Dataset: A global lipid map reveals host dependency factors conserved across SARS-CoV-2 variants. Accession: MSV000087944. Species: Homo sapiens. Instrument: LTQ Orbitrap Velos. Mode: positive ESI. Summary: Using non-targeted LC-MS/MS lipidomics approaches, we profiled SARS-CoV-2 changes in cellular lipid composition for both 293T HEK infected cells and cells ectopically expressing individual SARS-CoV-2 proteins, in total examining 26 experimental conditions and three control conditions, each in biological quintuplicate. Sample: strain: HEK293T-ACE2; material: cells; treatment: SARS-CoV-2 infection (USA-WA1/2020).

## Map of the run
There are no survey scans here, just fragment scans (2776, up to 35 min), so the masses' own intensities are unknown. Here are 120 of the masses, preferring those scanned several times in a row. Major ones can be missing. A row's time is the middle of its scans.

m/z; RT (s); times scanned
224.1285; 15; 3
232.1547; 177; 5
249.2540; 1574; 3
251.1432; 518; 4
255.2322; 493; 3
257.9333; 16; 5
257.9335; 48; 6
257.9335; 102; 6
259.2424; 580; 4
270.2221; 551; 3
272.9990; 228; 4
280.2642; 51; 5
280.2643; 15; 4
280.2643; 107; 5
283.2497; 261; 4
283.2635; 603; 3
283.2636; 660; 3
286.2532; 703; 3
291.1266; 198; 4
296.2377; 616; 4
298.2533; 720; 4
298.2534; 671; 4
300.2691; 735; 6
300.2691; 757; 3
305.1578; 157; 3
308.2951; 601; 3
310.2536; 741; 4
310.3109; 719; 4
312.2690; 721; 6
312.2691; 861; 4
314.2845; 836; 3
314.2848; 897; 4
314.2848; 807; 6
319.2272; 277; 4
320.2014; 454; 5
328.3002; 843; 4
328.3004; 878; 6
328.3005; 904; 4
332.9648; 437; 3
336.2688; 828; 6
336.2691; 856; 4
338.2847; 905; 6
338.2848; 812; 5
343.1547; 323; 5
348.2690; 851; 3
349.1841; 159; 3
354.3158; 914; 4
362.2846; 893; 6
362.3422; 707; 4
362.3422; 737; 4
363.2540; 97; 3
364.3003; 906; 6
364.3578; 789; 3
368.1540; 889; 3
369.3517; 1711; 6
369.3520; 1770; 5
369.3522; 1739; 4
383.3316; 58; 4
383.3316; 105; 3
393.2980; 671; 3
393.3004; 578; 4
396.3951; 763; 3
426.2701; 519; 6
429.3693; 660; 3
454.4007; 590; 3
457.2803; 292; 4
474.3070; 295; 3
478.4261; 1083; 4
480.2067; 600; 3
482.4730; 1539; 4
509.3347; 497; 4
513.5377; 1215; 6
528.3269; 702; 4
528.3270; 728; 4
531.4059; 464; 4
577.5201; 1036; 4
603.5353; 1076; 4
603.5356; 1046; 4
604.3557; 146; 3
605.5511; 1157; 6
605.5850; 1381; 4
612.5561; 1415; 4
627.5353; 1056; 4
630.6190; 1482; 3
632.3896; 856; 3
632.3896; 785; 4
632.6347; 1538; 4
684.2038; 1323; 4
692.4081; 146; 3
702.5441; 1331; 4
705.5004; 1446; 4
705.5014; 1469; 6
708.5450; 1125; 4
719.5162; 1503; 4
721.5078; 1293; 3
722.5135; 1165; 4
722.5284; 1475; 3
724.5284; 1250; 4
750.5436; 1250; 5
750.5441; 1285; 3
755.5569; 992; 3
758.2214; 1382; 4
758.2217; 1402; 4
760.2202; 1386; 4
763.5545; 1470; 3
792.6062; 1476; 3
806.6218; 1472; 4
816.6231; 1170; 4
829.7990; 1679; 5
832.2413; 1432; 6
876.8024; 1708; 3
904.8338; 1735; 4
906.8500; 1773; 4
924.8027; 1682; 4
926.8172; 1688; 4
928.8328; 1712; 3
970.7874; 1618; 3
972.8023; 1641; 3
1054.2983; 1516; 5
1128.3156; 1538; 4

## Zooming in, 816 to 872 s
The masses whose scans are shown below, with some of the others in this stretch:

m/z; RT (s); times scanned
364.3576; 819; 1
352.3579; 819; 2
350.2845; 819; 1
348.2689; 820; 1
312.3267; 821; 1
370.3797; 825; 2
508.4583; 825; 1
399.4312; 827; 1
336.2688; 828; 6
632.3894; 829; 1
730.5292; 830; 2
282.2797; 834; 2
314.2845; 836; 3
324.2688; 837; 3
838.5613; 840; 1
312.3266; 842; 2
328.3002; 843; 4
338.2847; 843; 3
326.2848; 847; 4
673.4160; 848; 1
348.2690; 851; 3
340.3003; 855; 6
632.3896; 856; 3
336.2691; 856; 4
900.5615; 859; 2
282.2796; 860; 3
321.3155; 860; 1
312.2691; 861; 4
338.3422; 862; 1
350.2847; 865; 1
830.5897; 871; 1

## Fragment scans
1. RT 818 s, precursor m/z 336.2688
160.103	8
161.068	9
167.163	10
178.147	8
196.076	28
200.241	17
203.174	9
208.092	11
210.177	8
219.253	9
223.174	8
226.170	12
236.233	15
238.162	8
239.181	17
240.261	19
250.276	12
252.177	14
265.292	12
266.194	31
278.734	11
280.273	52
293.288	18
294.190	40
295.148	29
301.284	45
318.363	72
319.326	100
Ion formula C24H34N+; adduct and structure open. A better scan would help confirm this. Some main peaks are unassigned, so the spectrum may be mixed.

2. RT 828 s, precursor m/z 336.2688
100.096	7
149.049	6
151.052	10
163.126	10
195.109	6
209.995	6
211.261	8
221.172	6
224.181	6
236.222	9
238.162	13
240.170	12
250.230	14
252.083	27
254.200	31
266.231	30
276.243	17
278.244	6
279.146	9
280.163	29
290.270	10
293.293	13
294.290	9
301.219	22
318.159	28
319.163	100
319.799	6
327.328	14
Ion formula C24H34N+; adduct and structure open. A better scan would help confirm this. Some main peaks are unassigned, so the spectrum may be mixed.

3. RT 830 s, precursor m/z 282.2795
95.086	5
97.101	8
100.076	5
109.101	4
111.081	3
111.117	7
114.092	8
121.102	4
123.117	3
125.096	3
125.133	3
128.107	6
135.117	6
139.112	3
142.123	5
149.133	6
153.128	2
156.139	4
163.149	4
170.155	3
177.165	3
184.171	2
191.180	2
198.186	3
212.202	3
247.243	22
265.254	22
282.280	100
A weak lead: FA 18:1 amide, C18H35NO, [M+H]+.
Fragment ions:
95.086 C7H11+
97.101 C7H13+
100.076 C5H10NO+
109.101 C8H13+
111.081 C7H11O+
111.117 C8H15+
114.092 C6H12NO+
121.102 C9H13+
123.117 C9H15+
125.096 C8H13O+
125.133 C9H17+
128.107 C7H14NO+
135.117 C10H15+
139.112 C9H15O+
142.123 C8H16NO+
149.133 C11H17+
153.128 C10H17O+
156.139 C9H18NO+
170.155 C10H20NO+
184.171 C11H22NO+ loss of C7H14
198.186 C12H24NO+ loss of C6H12
212.202 C13H26NO+ loss of C5H10
247.243 C18H31+ loss of H2O + NH3
265.254 C18H33O+ loss of NH3
282.280 C18H36NO+ (precursor)

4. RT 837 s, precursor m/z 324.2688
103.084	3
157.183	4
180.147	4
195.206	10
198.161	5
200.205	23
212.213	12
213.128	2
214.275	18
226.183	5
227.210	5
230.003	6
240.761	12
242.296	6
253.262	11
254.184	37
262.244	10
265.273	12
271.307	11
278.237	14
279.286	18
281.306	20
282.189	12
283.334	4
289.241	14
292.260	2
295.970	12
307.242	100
Tentative composition C23H34N+. Some main peaks are unassigned, so the spectrum may be mixed.

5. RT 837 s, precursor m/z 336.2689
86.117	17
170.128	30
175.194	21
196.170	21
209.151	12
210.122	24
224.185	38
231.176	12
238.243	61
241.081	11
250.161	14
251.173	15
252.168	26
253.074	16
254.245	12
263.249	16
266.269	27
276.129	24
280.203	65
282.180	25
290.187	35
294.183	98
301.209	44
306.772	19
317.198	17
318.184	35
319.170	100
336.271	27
Ion formula C24H34N+; adduct and structure open. A better scan would help confirm this. Some main peaks are unassigned, so the spectrum may be mixed.

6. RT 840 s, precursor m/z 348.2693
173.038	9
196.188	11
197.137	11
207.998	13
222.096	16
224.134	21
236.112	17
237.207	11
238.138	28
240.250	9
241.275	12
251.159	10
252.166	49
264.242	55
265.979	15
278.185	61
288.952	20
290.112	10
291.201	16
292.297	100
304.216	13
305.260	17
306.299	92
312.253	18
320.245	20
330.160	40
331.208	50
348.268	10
Ion formula C25H34N+; adduct and structure open. A better scan would help confirm this. Some main peaks are unassigned, so the spectrum may be mixed.

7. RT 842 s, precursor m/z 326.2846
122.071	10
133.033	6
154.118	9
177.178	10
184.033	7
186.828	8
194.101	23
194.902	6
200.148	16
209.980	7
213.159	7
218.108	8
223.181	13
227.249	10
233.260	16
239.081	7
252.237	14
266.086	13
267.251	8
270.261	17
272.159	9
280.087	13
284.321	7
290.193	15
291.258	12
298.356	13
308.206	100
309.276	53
Tentative composition C23H36N+. A better scan would help confirm this. Some main peaks are unassigned, so the spectrum may be mixed.

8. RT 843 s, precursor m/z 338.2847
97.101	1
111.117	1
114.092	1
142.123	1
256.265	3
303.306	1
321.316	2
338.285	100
By mass alone: 114.092 C6H12NO+, 111.117 C8H15+, 97.101 C7H13+. Formula: undetermined. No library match.

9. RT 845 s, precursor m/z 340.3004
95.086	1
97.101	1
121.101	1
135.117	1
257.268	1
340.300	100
Tentative composition C24H38N+. A better scan would help confirm this.
Fragment ions:
95.086 C7H11+
97.101 C7H13+
121.101 C9H13+
135.117 C10H15+
340.300 C24H38N+ (precursor)

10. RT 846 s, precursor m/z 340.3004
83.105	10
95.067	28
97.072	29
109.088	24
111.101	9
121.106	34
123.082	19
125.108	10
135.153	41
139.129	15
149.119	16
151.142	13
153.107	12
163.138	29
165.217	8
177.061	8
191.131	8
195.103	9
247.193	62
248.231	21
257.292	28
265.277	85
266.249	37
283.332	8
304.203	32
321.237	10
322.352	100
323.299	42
Tentative composition C24H38N+. A better scan would help confirm this. Some main peaks are unassigned, so the spectrum may be mixed.

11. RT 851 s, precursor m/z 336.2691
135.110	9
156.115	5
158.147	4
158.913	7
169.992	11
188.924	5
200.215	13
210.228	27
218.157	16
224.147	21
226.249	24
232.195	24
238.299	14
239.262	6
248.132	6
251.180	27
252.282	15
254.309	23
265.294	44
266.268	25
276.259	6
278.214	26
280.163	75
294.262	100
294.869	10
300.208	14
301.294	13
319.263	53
Ion formula C24H34N+; adduct and structure open. A better scan would help confirm this. Some main peaks are unassigned, so the spectrum may be mixed.

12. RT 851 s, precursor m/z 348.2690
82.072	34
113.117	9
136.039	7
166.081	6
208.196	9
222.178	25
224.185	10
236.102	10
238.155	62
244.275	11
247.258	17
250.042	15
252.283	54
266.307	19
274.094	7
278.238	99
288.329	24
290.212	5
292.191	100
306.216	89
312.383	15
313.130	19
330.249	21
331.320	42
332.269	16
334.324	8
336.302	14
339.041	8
Ion formula C25H34N+; adduct and structure open. A better scan would help confirm this. Some main peaks are unassigned, so the spectrum may be mixed.

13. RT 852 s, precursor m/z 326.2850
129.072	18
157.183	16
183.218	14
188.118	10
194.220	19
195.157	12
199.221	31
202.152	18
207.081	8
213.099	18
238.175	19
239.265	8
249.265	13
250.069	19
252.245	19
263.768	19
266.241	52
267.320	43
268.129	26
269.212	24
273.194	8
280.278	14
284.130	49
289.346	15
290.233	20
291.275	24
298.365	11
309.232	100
Tentative composition C23H36N+. A better scan would help confirm this. Some main peaks are unassigned, so the spectrum may be mixed.

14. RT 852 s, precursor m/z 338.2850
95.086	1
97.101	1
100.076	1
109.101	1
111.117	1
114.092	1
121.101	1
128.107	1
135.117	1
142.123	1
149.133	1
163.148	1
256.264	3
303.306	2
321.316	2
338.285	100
By mass alone: 163.148 C12H19+, 149.133 C11H17+, 135.117 C10H15+, 128.107 C7H14NO+, 121.101 C9H13+, 114.092 C6H12NO+, 111.117 C8H15+, 109.101 C8H13+, 100.076 C5H10NO+, 97.101 C7H13+, 95.086 C7H11+. Formula: undetermined. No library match.

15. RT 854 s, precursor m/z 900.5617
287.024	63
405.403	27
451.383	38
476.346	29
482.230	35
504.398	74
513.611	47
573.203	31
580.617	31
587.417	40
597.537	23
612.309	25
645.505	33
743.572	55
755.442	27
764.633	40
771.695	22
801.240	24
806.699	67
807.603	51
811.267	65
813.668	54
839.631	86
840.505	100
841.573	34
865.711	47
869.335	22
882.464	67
Ion formula C47H83NO13P+; adduct and structure open. Another ion of the same compound would help confirm this.

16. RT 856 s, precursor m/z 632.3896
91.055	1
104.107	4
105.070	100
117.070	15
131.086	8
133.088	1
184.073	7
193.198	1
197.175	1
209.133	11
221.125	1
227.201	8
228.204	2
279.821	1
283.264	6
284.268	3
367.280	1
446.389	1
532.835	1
By mass alone: 131.086 C10H11+, 117.070 C9H9+, 105.070 C8H9+. Formula: undetermined. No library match.

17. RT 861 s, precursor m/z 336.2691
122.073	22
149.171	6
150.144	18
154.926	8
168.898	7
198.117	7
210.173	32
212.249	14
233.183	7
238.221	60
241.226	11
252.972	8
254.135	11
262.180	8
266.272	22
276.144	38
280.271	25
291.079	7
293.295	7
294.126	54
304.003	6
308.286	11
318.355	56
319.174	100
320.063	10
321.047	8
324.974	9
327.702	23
Ion formula C24H34N+; adduct and structure open. A better scan would help confirm this. Some main peaks are unassigned, so the spectrum may be mixed.

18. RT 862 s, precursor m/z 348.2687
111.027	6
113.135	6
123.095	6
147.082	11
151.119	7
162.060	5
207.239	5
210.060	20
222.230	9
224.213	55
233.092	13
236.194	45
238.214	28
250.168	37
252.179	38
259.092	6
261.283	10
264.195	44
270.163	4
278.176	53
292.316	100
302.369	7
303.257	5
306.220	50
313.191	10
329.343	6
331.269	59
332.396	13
Ion formula C25H34N+; adduct and structure open. A better scan would help confirm this. Some main peaks are unassigned, so the spectrum may be mixed.

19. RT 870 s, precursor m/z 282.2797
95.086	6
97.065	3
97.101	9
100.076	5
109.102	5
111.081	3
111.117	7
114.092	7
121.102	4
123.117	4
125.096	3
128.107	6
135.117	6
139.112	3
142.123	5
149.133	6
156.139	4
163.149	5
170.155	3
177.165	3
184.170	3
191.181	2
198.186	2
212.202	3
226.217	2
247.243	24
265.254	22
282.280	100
A weak lead: FA 18:1 amide, C18H35NO, [M+H]+.
Fragment ions:
95.086 C7H11+
97.065 C6H9O+
97.101 C7H13+
100.076 C5H10NO+
109.102 C8H13+
111.081 C7H11O+
111.117 C8H15+
114.092 C6H12NO+
121.102 C9H13+
123.117 C9H15+
125.096 C8H13O+
128.107 C7H14NO+
135.117 C10H15+
139.112 C9H15O+
142.123 C8H16NO+
149.133 C11H17+
156.139 C9H18NO+
170.155 C10H20NO+
184.170 C11H22NO+ loss of C7H14
198.186 C12H24NO+ loss of C6H12
212.202 C13H26NO+ loss of C5H10
226.217 C14H28NO+ loss of C4H8
247.243 C18H31+ loss of H2O + NH3
265.254 C18H33O+ loss of NH3
282.280 C18H36NO+ (precursor)

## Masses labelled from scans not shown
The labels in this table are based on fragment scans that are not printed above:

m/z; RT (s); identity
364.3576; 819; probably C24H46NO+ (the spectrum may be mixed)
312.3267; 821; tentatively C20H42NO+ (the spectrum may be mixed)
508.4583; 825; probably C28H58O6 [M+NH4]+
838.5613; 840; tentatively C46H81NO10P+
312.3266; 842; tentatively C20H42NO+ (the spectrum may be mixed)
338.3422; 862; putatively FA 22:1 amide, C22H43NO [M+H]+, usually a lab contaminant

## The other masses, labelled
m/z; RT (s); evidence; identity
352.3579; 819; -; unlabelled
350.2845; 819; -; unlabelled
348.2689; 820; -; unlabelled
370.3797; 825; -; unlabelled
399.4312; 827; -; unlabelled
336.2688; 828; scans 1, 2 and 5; probably C24H34N+ (the spectrum may be mixed)
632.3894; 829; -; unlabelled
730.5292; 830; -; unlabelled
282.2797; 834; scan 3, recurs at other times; tentatively FA 18:1 amide, C18H35NO [M+H]+, usually a lab contaminant (perhaps background, or a peak's tail)
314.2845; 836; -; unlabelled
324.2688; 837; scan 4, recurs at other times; tentatively C23H34N+ (the spectrum may be mixed) (perhaps background, or a peak's tail)
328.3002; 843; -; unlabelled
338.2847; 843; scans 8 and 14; unlabelled
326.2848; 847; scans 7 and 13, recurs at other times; tentatively C23H36N+ (the spectrum may be mixed) (perhaps background, or a peak's tail)
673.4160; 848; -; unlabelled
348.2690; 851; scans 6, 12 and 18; probably C25H34N+ (the spectrum may be mixed)
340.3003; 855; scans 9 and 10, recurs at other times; tentatively C24H38N+ (perhaps background, or a peak's tail)
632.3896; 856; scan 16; unlabelled
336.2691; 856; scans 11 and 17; probably C24H34N+ (the spectrum may be mixed)
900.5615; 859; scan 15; probably C47H83NO13P+
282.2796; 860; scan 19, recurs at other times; tentatively FA 18:1 amide, C18H35NO [M+H]+, usually a lab contaminant (perhaps background, or a peak's tail)
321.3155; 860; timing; probably [M+H-NH3]+ of the molecule that gives 338.3422 (putatively FA 22:1 amide), usually a lab contaminant
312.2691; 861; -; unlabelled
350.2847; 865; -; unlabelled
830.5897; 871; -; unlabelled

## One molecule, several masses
- At 862 s, 2 masses probably come from one molecule, putatively FA 22:1 amide (C22H43NO), usually a lab contaminant: 338.3422 [M+H]+ and 321.3155 [M+H-NH3]+.